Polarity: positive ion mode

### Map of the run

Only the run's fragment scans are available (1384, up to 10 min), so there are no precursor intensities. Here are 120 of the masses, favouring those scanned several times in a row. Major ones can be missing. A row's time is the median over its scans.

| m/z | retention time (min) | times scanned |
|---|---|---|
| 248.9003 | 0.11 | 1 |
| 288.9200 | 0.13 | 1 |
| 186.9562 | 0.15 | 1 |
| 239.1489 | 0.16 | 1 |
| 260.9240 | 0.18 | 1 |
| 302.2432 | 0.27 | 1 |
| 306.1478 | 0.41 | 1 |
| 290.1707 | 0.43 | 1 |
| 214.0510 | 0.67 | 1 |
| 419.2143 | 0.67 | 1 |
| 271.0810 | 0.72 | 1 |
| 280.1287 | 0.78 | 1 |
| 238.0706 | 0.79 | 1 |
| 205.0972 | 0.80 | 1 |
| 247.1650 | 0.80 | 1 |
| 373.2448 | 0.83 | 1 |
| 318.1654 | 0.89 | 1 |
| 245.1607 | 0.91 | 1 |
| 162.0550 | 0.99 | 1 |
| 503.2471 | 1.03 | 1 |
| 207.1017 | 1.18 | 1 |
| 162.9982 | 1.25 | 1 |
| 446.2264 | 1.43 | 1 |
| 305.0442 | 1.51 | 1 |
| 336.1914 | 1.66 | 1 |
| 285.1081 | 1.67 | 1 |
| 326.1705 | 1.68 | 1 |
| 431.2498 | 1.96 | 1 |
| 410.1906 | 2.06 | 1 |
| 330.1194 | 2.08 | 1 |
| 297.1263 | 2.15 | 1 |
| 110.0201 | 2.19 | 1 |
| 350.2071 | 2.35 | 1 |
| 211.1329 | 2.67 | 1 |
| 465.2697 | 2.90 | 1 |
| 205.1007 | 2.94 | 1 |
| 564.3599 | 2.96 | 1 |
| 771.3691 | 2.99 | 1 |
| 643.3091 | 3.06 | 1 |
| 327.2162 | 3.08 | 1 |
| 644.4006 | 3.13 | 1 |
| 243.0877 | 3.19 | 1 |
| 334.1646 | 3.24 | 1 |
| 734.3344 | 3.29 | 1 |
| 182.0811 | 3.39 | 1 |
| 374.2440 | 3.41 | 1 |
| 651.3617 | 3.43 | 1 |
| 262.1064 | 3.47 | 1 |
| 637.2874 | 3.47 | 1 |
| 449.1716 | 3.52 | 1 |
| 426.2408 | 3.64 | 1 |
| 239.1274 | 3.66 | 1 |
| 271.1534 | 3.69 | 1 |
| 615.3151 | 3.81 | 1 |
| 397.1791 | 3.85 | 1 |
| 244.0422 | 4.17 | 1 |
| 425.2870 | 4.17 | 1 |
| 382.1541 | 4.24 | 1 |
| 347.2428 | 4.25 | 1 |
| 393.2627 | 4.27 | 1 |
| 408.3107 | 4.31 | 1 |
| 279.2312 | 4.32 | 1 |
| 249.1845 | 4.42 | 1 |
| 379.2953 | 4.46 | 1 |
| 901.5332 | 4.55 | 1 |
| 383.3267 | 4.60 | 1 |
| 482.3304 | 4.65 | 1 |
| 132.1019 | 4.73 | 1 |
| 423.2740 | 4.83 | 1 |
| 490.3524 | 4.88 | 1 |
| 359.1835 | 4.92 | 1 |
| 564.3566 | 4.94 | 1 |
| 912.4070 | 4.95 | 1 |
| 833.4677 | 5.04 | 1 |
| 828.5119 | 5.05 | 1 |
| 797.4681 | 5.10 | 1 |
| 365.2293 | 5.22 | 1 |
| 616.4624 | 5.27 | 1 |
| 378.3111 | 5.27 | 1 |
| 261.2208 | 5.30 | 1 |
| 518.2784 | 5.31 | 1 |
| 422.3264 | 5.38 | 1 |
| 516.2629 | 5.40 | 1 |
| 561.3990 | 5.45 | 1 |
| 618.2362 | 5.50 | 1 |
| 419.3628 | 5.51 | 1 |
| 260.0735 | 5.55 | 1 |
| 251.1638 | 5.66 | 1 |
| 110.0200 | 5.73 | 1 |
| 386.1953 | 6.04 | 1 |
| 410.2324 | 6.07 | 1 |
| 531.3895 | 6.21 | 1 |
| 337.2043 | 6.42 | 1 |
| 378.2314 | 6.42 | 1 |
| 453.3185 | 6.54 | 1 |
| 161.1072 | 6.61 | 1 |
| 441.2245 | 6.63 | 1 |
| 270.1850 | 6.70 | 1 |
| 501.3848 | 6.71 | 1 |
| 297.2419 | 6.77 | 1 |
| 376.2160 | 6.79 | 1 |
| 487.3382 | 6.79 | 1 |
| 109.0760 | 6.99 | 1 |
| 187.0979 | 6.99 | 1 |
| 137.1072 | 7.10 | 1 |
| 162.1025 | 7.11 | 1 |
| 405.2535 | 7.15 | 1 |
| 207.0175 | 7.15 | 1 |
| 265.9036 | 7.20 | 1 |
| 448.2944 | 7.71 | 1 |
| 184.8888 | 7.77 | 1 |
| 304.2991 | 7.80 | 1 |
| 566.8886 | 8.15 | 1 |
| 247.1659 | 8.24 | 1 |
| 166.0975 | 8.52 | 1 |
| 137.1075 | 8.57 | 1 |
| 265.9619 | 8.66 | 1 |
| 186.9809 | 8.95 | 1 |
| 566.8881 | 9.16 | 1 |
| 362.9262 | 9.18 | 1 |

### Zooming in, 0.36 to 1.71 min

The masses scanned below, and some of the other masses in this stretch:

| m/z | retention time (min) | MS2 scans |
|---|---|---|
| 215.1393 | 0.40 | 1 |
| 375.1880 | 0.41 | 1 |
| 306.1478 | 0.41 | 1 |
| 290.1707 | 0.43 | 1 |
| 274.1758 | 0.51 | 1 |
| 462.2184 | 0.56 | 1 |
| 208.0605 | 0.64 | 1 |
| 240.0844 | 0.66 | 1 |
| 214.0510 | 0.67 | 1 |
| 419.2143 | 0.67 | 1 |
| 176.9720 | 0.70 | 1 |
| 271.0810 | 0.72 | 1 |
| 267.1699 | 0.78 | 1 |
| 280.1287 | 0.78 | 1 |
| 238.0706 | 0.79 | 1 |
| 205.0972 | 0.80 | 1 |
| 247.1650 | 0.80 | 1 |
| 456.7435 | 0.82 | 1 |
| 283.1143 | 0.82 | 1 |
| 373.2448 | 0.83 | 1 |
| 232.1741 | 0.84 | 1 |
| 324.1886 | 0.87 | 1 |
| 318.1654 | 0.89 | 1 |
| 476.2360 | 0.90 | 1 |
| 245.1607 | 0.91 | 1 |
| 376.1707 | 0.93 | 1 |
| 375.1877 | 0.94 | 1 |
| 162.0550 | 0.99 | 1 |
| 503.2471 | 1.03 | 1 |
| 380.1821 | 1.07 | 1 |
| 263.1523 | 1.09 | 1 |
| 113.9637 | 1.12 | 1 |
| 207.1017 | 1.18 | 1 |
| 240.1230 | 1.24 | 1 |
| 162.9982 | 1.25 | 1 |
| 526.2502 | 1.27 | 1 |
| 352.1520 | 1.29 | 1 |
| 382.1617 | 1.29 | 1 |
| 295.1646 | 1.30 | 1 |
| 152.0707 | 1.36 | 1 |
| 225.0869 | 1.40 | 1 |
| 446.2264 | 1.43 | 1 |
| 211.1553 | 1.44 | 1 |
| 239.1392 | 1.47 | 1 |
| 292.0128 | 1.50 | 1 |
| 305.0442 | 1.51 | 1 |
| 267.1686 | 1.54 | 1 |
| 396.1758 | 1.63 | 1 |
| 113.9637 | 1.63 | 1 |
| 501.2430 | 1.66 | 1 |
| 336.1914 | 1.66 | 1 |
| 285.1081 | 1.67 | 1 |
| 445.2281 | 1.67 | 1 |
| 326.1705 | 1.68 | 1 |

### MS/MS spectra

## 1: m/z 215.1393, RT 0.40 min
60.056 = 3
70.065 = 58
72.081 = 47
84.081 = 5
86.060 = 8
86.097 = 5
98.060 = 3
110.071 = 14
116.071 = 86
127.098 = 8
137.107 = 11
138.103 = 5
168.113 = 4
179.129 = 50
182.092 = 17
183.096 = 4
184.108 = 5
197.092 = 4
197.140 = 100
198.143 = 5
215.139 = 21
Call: C10H19N2O3+; most likely C10H18N2O3 as [M+H]+. No structure assigned. A better scan would help confirm this. Confidence 0.92.
Possible structures for C10H18N2O3 [M+H]+ (probability):
  H-Pro-Val-OH, CC(C)C(NC(=O)C1CCCN1)C(=O)O, p=0.22
  none of these, p=0.78
Assigned peaks:
  m/z 70.065 C4H8N+ (C6H11NO3 lost)
  m/z 72.081 C4H10N+ (C6H9NO3 lost)
  m/z 84.081 C5H10N+ (C5H9NO3 lost)
  m/z 86.060 C4H8NO+ (C6H11NO2 lost)
  m/z 86.097 C5H12N+ (C5H7NO3 lost)
  m/z 116.071 C5H10NO2+ (C5H9NO lost)
  m/z 137.107 C8H13N2+ (C2H6O3 lost)
  m/z 215.139 precursor

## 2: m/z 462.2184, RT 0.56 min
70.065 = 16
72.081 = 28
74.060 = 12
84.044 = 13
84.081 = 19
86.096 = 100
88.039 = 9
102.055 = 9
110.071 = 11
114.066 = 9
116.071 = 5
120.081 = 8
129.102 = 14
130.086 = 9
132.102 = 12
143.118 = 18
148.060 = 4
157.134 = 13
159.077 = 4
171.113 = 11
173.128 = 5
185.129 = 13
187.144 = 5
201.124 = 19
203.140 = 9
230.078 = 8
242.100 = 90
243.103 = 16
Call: Tentative composition C18H32N5O9+. Confidence 0.55.
Assigned peaks:
  m/z 70.065 C4H8N+
  m/z 72.081 C4H10N+
  m/z 74.060 C3H8NO+
  m/z 84.044 C4H6NO+
  m/z 84.081 C5H10N+
  m/z 86.096 C5H12N+
  m/z 88.039 C3H6NO2+
  m/z 102.055 C4H8NO2+
  m/z 110.071 C5H8N3+
  m/z 114.066 C4H8N3O+
  m/z 116.071 C5H10NO2+
  m/z 120.081 C8H10N+
  m/z 129.102 C6H13N2O+
  m/z 130.086 C6H12NO2+
  m/z 132.102 C6H14NO2+
  m/z 143.118 C7H15N2O+
  m/z 148.060 C5H10NO4+
  m/z 157.134 C8H17N2O+
  m/z 159.077 C6H11N2O3+
  m/z 171.113 C8H15N2O2+
  m/z 173.128 C8H17N2O2+
  m/z 185.129 C9H17N2O2+
  m/z 187.144 C9H19N2O2+
  m/z 201.124 C9H17N2O3+
  m/z 203.140 C9H19N2O3+
  m/z 230.078 C8H12N3O5+

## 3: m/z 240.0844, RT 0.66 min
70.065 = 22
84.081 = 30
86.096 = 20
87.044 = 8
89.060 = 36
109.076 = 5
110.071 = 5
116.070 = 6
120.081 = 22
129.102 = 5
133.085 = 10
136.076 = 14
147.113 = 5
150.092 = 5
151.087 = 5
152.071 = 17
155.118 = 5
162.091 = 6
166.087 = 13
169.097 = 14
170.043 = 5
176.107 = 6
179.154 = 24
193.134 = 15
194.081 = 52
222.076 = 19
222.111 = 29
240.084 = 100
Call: The ion is C9H15NNaO5+. This ion alone may not settle the call. Confidence 0.98.
Assigned peaks:
  m/z 70.065 C4H8N+ (C5H7NaO5 lost)
  m/z 84.081 C5H10N+ (C4H5NaO5 lost)
  m/z 86.096 C5H12N+ (C4H3NaO5 lost)
  m/z 87.044 C4H7O2+ (C5H8NNaO3 lost)
  m/z 89.060 C4H9O2+ (C5H6NNaO3 lost)
  m/z 116.070 C5H10NO2+ (C4H5NaO3 lost)
  m/z 120.081 C8H10N+
  m/z 133.085 C6H13O3+ (C3H2NNaO2 lost)
  m/z 136.076 C8H10NO+
  m/z 152.071 C8H10NO2+
  m/z 166.087 C9H12NO2+
  m/z 170.043 C5H9NNaO4+ (C4H6O lost)
  m/z 240.084 precursor

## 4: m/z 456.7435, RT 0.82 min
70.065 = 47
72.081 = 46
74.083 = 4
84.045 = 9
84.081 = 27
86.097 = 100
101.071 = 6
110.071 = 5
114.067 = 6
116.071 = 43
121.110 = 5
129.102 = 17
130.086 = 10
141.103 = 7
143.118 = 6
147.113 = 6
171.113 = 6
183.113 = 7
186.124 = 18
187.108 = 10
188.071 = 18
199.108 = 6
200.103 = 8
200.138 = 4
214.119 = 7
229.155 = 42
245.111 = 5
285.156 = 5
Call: By mass alone: 147.113 C6H15N2O2+, 143.118 C7H15N2O+, 141.103 C7H13N2O+, 116.071 C5H10NO2+, 101.071 C4H9N2O+, 86.097 C5H12N+, 84.081 C5H10N+, 84.045 C4H6NO+, 72.081 C4H10N+, 70.065 C4H8N+. Possible markers: 86.097 (leucine or isoleucine immonium), 84.081 (lysine or pipecolate immonium), 70.065 (proline immonium). No formula scored well. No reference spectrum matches.

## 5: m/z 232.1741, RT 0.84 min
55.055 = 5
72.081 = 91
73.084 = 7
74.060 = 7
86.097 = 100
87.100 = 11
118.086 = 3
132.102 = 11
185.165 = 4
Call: Tentatively ValylIsoleucine, CCC(C)C(NC(=O)C(N)C(C)C)C(=O)O or a related isomer (C11H22N2O3, [M+H]+). Confidence 0.51. Class: Carboxylic acids and derivatives. What was isolated is the M+1 isotope of that ion.

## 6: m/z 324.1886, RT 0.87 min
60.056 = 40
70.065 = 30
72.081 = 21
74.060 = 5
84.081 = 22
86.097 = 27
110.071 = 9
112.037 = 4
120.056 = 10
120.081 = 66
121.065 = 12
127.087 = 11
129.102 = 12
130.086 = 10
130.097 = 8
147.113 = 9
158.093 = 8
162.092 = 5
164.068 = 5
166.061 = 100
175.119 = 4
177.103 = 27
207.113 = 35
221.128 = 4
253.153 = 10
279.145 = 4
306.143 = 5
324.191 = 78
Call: Tentative composition C14H27N3NaO4+. A better scan would help confirm this. Confidence 0.68.
Assigned peaks:
  m/z 70.065 C4H8N+
  m/z 72.081 C4H10N+
  m/z 74.060 C3H8NO+
  m/z 84.081 C5H10N+
  m/z 86.097 C5H12N+
  m/z 110.071 C5H8N3+
  m/z 112.037 C3H7NNaO2+
  m/z 120.056 C6H6N3+
  m/z 120.081 C8H10N+
  m/z 121.065 C8H9O+
  m/z 127.087 C6H11N2O+ (C8H16NNaO3 lost)
  m/z 129.102 C6H13N2O+ (C8H14NNaO3 lost)
  m/z 130.086 C6H12NO2+ (C8H15N2NaO2 lost)
  m/z 130.097 C5H12N3O+ (C9H15NaO3 lost)
  m/z 147.113 C6H15N2O2+ (C8H12NNaO2 lost)
  m/z 158.093 C6H12N3O2+ (C8H15NaO2 lost)
  m/z 162.092 C10H12NO+
  m/z 164.068 C7H11NNaO2+ (C7H16N2O2 lost)
  m/z 166.061 C7H8N3O2+
  m/z 177.103 C10H13N2O+
  m/z 207.113 C11H15N2O2+
  m/z 221.128 C12H17N2O2+
  m/z 253.153 C11H22N2NaO3+ (C3H5NO lost)
  m/z 324.191 precursor

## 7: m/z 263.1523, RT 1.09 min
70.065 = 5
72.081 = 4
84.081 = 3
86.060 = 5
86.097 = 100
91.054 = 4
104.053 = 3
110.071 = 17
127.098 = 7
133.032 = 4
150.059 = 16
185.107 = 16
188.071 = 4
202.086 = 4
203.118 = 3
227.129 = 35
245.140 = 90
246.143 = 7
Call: By mass alone: 127.098 C5H11N4+, 110.071 C5H8N3+, 86.097 C5H12N+, 86.060 C4H8NO+, 70.065 C4H8N+. Possible markers: 110.071 (histidine immonium), 86.097 (leucine or isoleucine immonium). No formula scored well. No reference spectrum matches.

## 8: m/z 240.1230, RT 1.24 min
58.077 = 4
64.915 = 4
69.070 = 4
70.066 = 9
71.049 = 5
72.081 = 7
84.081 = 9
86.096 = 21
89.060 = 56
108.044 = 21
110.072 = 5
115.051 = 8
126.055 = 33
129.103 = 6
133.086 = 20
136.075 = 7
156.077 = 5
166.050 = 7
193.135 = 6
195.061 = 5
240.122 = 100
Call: The ion is C12H18NO4+. Confidence 0.96.
Assigned peaks:
  m/z 69.070 C5H9+ (C7H9NO4 lost)
  m/z 70.066 C4H8N+ (C8H10O4 lost)
  m/z 71.049 C4H7O+ (C8H11NO3 lost)
  m/z 72.081 C4H10N+ (C8H8O4 lost)
  m/z 84.081 C5H10N+ (C7H8O4 lost)
  m/z 86.096 C5H12N+ (C7H6O4 lost)
  m/z 89.060 C4H9O2+ (C8H9NO2 lost)
  m/z 108.044 C6H6NO+ (C6H12O3 lost)
  m/z 126.055 C6H8NO2+ (C6H10O2 lost)
  m/z 133.086 C6H13O3+ (C6H5NO lost)
  m/z 136.075 C8H10NO+ (C4H8O3 lost)
  m/z 166.050 C8H8NO3+ (C4H10O lost)
  m/z 240.122 precursor

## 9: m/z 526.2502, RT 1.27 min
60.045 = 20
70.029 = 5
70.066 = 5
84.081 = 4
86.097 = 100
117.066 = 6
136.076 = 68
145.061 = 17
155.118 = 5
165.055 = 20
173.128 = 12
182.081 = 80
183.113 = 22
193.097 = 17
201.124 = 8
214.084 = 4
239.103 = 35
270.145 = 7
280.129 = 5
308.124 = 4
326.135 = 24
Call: C23H36N5O9+; most likely C23H35N5O9 as [M+H]+. No structure assigned. Confidence 0.94. Class: Polypeptides.
Possible structures for C23H35N5O9 [M+H]+ (probability):
  CC(C)CC(N)C(=O)NC(CO)C(=O)NC(CO)C(=O)NCC(=O)NC(Cc1ccc(O)cc1)C(=O)O (in silico), p=0.21
  none of these, p=0.79
Assigned peaks:
  m/z 60.045 C2H6NO+
  m/z 70.029 C3H4NO+
  m/z 70.066 C4H8N+
  m/z 86.097 C5H12N+
  m/z 117.066 C4H9N2O2+
  m/z 136.076 C8H10NO+
  m/z 145.061 C5H9N2O3+
  m/z 155.118 C8H15N2O+
  m/z 165.055 C9H9O3+
  m/z 173.128 C8H17N2O2+
  m/z 182.081 C9H12NO3+
  m/z 183.113 C9H15N2O2+
  m/z 193.097 C10H13N2O2+
  m/z 201.124 C9H17N2O3+
  m/z 239.103 C11H15N2O4+
  m/z 270.145 C12H20N3O4+
  m/z 280.129 C13H18N3O4+
  m/z 308.124 C14H18N3O5+
  m/z 326.135 C14H20N3O6+

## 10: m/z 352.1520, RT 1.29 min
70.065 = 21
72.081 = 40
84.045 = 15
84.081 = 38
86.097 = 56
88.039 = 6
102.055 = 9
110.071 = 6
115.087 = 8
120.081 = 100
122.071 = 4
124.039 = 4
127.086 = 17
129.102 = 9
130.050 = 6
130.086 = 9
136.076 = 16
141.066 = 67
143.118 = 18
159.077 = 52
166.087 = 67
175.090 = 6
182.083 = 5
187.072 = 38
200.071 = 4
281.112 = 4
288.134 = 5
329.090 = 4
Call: The ion is C16H27KNO5+. This ion alone may not settle the call. Confidence 0.91.
Assigned peaks:
  m/z 70.065 C4H8N+
  m/z 72.081 C4H10N+
  m/z 84.045 C4H6NO+
  m/z 84.081 C5H10N+
  m/z 86.097 C5H12N+
  m/z 88.039 C3H6NO2+
  m/z 102.055 C4H8NO2+
  m/z 120.081 C8H10N+
  m/z 130.050 C5H8NO3+
  m/z 130.086 C6H12NO2+
  m/z 136.076 C8H10NO+
  m/z 166.087 C9H12NO2+ (C7H15KO3 lost)

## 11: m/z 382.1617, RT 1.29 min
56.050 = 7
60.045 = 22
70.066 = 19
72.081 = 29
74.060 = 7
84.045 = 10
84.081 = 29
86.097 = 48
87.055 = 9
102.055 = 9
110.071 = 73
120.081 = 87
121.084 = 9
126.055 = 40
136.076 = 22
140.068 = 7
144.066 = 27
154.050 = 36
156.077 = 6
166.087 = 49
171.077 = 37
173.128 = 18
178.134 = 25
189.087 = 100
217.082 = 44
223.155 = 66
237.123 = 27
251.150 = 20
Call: C17H24N3O7+; most likely C17H23N3O7 as [M+H]+. No structure assigned. Confidence 0.96.
Possible structures for C17H23N3O7 [M+H]+ (probability):
  Asp-Thr-Phe, CC(O)C(NC(=O)C(N)CC(=O)O)C(=O)NC(Cc1ccccc1)C(=O)O, p=0.09
  Ser-Glu-Phe, NC(CO)C(=O)NC(CCC(=O)O)C(=O)NC(Cc1ccccc1)C(=O)O, p=0.07
  Glu-Ser-Phe, NC(CCC(=O)O)C(=O)NC(CO)C(=O)NC(Cc1ccccc1)C(=O)O, p=0.04
  none of these, p=0.80
Assigned peaks:
  m/z 56.050 C3H6N+
  m/z 60.045 C2H6NO+
  m/z 70.066 C4H8N+
  m/z 72.081 C4H10N+
  m/z 74.060 C3H8NO+
  m/z 84.045 C4H6NO+
  m/z 84.081 C5H10N+
  m/z 86.097 C5H12N+
  m/z 87.055 C3H7N2O+
  m/z 102.055 C4H8NO2+
  m/z 110.071 C5H8N3+
  m/z 120.081 C8H10N+
  m/z 126.055 C6H8NO2+
  m/z 136.076 C8H10NO+
  m/z 144.066 C6H10NO3+
  m/z 154.050 C7H8NO3+
  m/z 156.077 C6H10N3O2+
  m/z 166.087 C9H12NO2+
  m/z 171.077 C7H11N2O3+
  m/z 173.128 C8H17N2O2+
  m/z 178.134 C10H16N3+
  m/z 189.087 C7H13N2O4+ (C10H11NO3 lost)
  m/z 217.082 C8H13N2O5+ (C9H11NO2 lost)
  m/z 237.123 C12H17N2O3+ (C5H7NO4 lost)

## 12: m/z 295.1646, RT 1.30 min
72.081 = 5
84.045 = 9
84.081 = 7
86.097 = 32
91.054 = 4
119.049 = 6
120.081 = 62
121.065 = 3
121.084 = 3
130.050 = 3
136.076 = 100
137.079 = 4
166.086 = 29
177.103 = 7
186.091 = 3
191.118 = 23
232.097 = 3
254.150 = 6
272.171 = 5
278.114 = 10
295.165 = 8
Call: Formula C15H22N2O4, ion [M+H]+. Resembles H-Tyr-Leu-OH (CC(C)CC(NC(=O)C(N)Cc1ccc(O)cc1)C(=O)O) but not peak for peak; possibly an isomer.
Assigned peaks:
  m/z 72.081 C4H10N+
  m/z 84.045 C4H6NO+
  m/z 84.081 C5H10N+
  m/z 86.097 C5H12N+
  m/z 91.054 C7H7+
  m/z 119.049 C8H7O+ (C7H16N2O3 lost)
  m/z 120.081 C8H10N+ (C7H13NO4 lost)
  m/z 121.065 C8H9O+ (C7H14N2O3 lost)
  m/z 136.076 C8H10NO+ (C7H13NO3 lost)
  m/z 166.086 C9H12NO2+ (C6H11NO2 lost)
  m/z 177.103 C10H13N2O+ (C5H10O3 lost)
  m/z 295.165 precursor

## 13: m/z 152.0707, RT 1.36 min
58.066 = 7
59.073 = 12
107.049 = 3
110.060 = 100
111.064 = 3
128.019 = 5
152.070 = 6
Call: The ion is C8H10NO2+. Confidence 1.00.
Assigned peaks:
  m/z 110.060 C6H8NO+ (C2H2O lost)
  m/z 152.070 precursor

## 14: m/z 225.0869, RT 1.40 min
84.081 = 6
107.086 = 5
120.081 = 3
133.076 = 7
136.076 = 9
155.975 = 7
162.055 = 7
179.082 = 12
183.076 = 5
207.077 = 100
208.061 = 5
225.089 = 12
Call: C10H13N2O4+; most likely C10H12N2O4 as [M+H]+. No structure assigned. Confidence 0.71.
Assigned peaks:
  m/z 84.081 C5H10N+ (C5H3NO4 lost)
  m/z 107.086 C8H11+ (C2H2N2O4 lost)
  m/z 133.076 C8H9N2+ (C2H4O4 lost)
  m/z 136.076 C8H10NO+ (C2H3NO3 lost)
  m/z 162.055 C9H8NO2+ (CH5NO2 lost)
  m/z 179.082 C9H11N2O2+ (CH2O2 lost)
  m/z 183.076 C8H11N2O3+ (C2H2O lost)
  m/z 207.077 C10H11N2O3+ (H2O lost)
  m/z 208.061 C10H10NO4+ (NH3 lost)
  m/z 225.089 precursor

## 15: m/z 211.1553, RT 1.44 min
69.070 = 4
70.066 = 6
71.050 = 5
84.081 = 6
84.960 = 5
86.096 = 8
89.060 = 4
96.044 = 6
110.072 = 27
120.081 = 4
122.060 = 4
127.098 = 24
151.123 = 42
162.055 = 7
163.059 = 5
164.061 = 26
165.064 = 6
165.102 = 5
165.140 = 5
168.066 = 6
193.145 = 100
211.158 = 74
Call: Mass differences fit H2O to 193.145. Tentative formulas, best first: C10H19N4O+ 0.72. Top candidate: [M+H]+ of C10H18N4O. Assuming C10H19N4O+: fragment formulas: 193.145 C10H17N4+, 165.102 C9H13N2O+, 151.123 C9H15N2+, 127.098 C5H11N4+, 110.072 C5H8N3+, 96.044 C5H6NO+, 86.096 C5H12N+, 84.081 C5H10N+, 71.050 C4H7O+, 70.066 C4H8N+. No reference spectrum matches.

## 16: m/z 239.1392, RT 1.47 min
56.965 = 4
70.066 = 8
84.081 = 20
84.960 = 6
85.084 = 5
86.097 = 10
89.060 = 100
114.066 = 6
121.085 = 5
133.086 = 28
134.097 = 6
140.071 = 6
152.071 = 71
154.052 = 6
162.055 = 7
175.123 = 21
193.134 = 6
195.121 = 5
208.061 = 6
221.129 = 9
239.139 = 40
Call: Tentative composition C12H19N2O3+. Confidence 0.73.
Assigned peaks:
  m/z 70.066 C4H8N+ (C8H11NO3 lost)
  m/z 84.081 C5H10N+ (C7H9NO3 lost)
  m/z 86.097 C5H12N+ (C7H7NO3 lost)
  m/z 134.097 C9H12N+ (C3H7NO3 lost)
  m/z 140.071 C7H10NO2+ (C5H9NO lost)
  m/z 152.071 C8H10NO2+ (C4H9NO lost)
  m/z 162.055 C9H8NO2+
  m/z 175.123 C11H15N2+ (CH2O2 + H2O lost)
  m/z 193.134 C11H17N2O+ (CH2O2 lost)
  m/z 221.129 C12H17N2O2+ (H2O lost)
  m/z 239.139 precursor

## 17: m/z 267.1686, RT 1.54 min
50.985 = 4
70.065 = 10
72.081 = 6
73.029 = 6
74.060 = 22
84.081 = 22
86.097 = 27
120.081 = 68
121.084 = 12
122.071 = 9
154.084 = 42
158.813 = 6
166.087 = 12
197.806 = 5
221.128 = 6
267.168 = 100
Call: C12H24N2NaO3+; most likely C12H24N2O3 as [M+Na]+. No structure assigned. Confidence 0.92. Class: Carboxylic acids and derivatives.
Possible structures for C12H24N2O3 [M+Na]+ (probability):
  Isoleucylisoleucine, CCC(C)C(N)C(=O)NC(C(=O)O)C(C)CC, p=0.06
  H-Ile-Leu-OH, CCC(C)C(N)C(=O)NC(CC(C)C)C(=O)O, p=0.04
  Leucylleucine, CC(C)CC(N)C(=O)NC(CC(C)C)C(=O)O, p=0.04
  none of these, p=0.86
Assigned peaks:
  m/z 50.985 CNaO+
  m/z 70.065 C4H8N+ (C8H16NNaO3 lost)
  m/z 72.081 C4H10N+ (C8H14NNaO3 lost)
  m/z 73.029 C3H5O2+ (C9H19N2NaO lost)
  m/z 74.060 C3H8NO+ (C9H16NNaO2 lost)
  m/z 84.081 C5H10N+ (C7H14NNaO3 lost)
  m/z 86.097 C5H12N+ (C7H12NNaO3 lost)
  m/z 120.081 C8H10N+
  m/z 154.084 C6H13NNaO2+ (C6H11NO lost)
  m/z 166.087 C9H12NO2+
  m/z 267.168 precursor

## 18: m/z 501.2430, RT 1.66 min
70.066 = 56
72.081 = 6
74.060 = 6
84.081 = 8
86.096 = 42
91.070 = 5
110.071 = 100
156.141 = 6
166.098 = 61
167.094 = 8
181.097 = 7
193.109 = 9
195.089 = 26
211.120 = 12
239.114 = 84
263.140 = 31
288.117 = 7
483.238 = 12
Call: C24H33N6O6+; most likely C24H32N6O6 as [M+H]+. No structure assigned. Confidence 0.90. Class: Polypeptides. A better scan would help confirm this.
Possible structures for C24H32N6O6 [M+H]+ (probability):
  CC(O)C(NC(=O)C(N)Cc1cnc[nH]1)C(=O)N1CCCC1C(=O)NC(Cc1ccccc1)C(=O)O (in silico), p=0.17
  none of these, p=0.83
Assigned peaks:
  m/z 70.066 C4H8N+
  m/z 72.081 C4H10N+
  m/z 74.060 C3H8NO+
  m/z 84.081 C5H10N+
  m/z 86.096 C5H12N+
  m/z 110.071 C5H8N3+
  m/z 166.098 C8H12N3O+
  m/z 167.094 C7H11N4O+
  m/z 181.097 C9H13N2O2+
  m/z 193.109 C9H13N4O+
  m/z 195.089 C8H11N4O2+
  m/z 239.114 C10H15N4O3+
  m/z 263.140 C14H19N2O3+

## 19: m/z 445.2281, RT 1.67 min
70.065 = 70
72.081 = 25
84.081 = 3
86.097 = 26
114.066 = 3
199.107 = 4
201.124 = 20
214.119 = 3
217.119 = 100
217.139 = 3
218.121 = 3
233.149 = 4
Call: C19H33N4O8+; most likely C19H32N4O8 as [M+H]+. No structure assigned. Confidence 0.99. Class: Polypeptides.
Assigned peaks:
  m/z 70.065 C4H8N+
  m/z 72.081 C4H10N+
  m/z 86.097 C5H12N+
  m/z 201.124 C9H17N2O3+
  m/z 217.119 C9H17N2O4+
  m/z 233.149 C10H21N2O4+

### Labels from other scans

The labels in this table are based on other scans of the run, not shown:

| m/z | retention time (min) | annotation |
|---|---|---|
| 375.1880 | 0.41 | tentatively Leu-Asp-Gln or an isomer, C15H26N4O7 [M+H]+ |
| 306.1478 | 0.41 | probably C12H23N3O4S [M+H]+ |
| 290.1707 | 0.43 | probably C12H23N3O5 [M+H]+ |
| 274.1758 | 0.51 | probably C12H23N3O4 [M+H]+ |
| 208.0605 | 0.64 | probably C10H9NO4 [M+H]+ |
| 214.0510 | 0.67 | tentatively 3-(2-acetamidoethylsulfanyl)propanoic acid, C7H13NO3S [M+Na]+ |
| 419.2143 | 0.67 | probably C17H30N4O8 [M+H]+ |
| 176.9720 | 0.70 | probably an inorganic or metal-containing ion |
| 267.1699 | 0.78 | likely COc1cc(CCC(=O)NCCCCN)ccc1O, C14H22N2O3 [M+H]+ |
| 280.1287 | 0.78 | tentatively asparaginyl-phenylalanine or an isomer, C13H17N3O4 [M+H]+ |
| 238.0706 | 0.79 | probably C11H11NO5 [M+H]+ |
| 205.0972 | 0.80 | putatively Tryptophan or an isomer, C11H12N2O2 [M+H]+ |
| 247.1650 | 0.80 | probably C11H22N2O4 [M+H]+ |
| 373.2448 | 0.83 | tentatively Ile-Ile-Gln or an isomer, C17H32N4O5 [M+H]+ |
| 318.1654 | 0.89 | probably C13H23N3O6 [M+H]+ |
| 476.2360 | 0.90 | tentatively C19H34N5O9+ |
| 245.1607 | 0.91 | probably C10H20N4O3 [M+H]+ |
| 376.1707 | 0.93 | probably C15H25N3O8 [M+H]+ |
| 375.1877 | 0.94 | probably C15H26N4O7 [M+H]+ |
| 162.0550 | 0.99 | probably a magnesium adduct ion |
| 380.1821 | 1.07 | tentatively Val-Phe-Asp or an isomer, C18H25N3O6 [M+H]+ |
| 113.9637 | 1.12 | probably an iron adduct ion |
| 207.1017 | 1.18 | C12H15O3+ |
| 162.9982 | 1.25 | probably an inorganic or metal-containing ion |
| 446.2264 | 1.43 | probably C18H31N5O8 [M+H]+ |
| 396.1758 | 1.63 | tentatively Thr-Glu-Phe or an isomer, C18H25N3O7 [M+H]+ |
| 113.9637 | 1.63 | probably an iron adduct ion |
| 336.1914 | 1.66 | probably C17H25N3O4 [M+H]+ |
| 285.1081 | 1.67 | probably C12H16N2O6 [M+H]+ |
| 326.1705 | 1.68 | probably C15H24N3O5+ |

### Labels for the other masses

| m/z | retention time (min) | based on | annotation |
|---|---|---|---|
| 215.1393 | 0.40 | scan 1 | probably C10H18N2O3 [M+H]+ |
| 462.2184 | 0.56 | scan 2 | tentatively C18H32N5O9+ |
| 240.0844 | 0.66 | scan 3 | probably C9H15NNaO5+ |
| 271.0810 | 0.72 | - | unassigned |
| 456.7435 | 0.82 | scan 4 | unassigned |
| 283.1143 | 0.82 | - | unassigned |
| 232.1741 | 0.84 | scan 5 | perhaps an isotope peak of C11H23N2O3+ |
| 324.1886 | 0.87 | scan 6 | tentatively C14H27N3NaO4+ |
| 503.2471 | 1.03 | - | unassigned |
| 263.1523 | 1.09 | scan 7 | unassigned |
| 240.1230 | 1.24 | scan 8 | C12H18NO4+ |
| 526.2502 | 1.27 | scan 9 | probably C23H35N5O9 [M+H]+ |
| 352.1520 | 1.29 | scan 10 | probably C16H27KNO5+ |
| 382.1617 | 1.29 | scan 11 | probably C17H23N3O7 [M+H]+ |
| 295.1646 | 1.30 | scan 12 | tentatively H-Tyr-Leu-OH or an isomer, C15H22N2O4 [M+H]+ |
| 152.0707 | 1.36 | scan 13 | C8H10NO2+ |
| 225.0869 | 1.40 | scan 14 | probably C10H12N2O4 [M+H]+ |
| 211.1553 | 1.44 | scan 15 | unassigned |
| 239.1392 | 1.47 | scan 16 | tentatively C12H19N2O3+ |
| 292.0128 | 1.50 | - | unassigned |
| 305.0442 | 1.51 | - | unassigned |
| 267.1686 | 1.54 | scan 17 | probably C12H24N2O3 [M+Na]+ |
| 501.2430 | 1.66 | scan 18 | probably C24H32N6O6 [M+H]+ |
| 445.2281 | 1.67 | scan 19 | probably C19H32N4O8 [M+H]+ |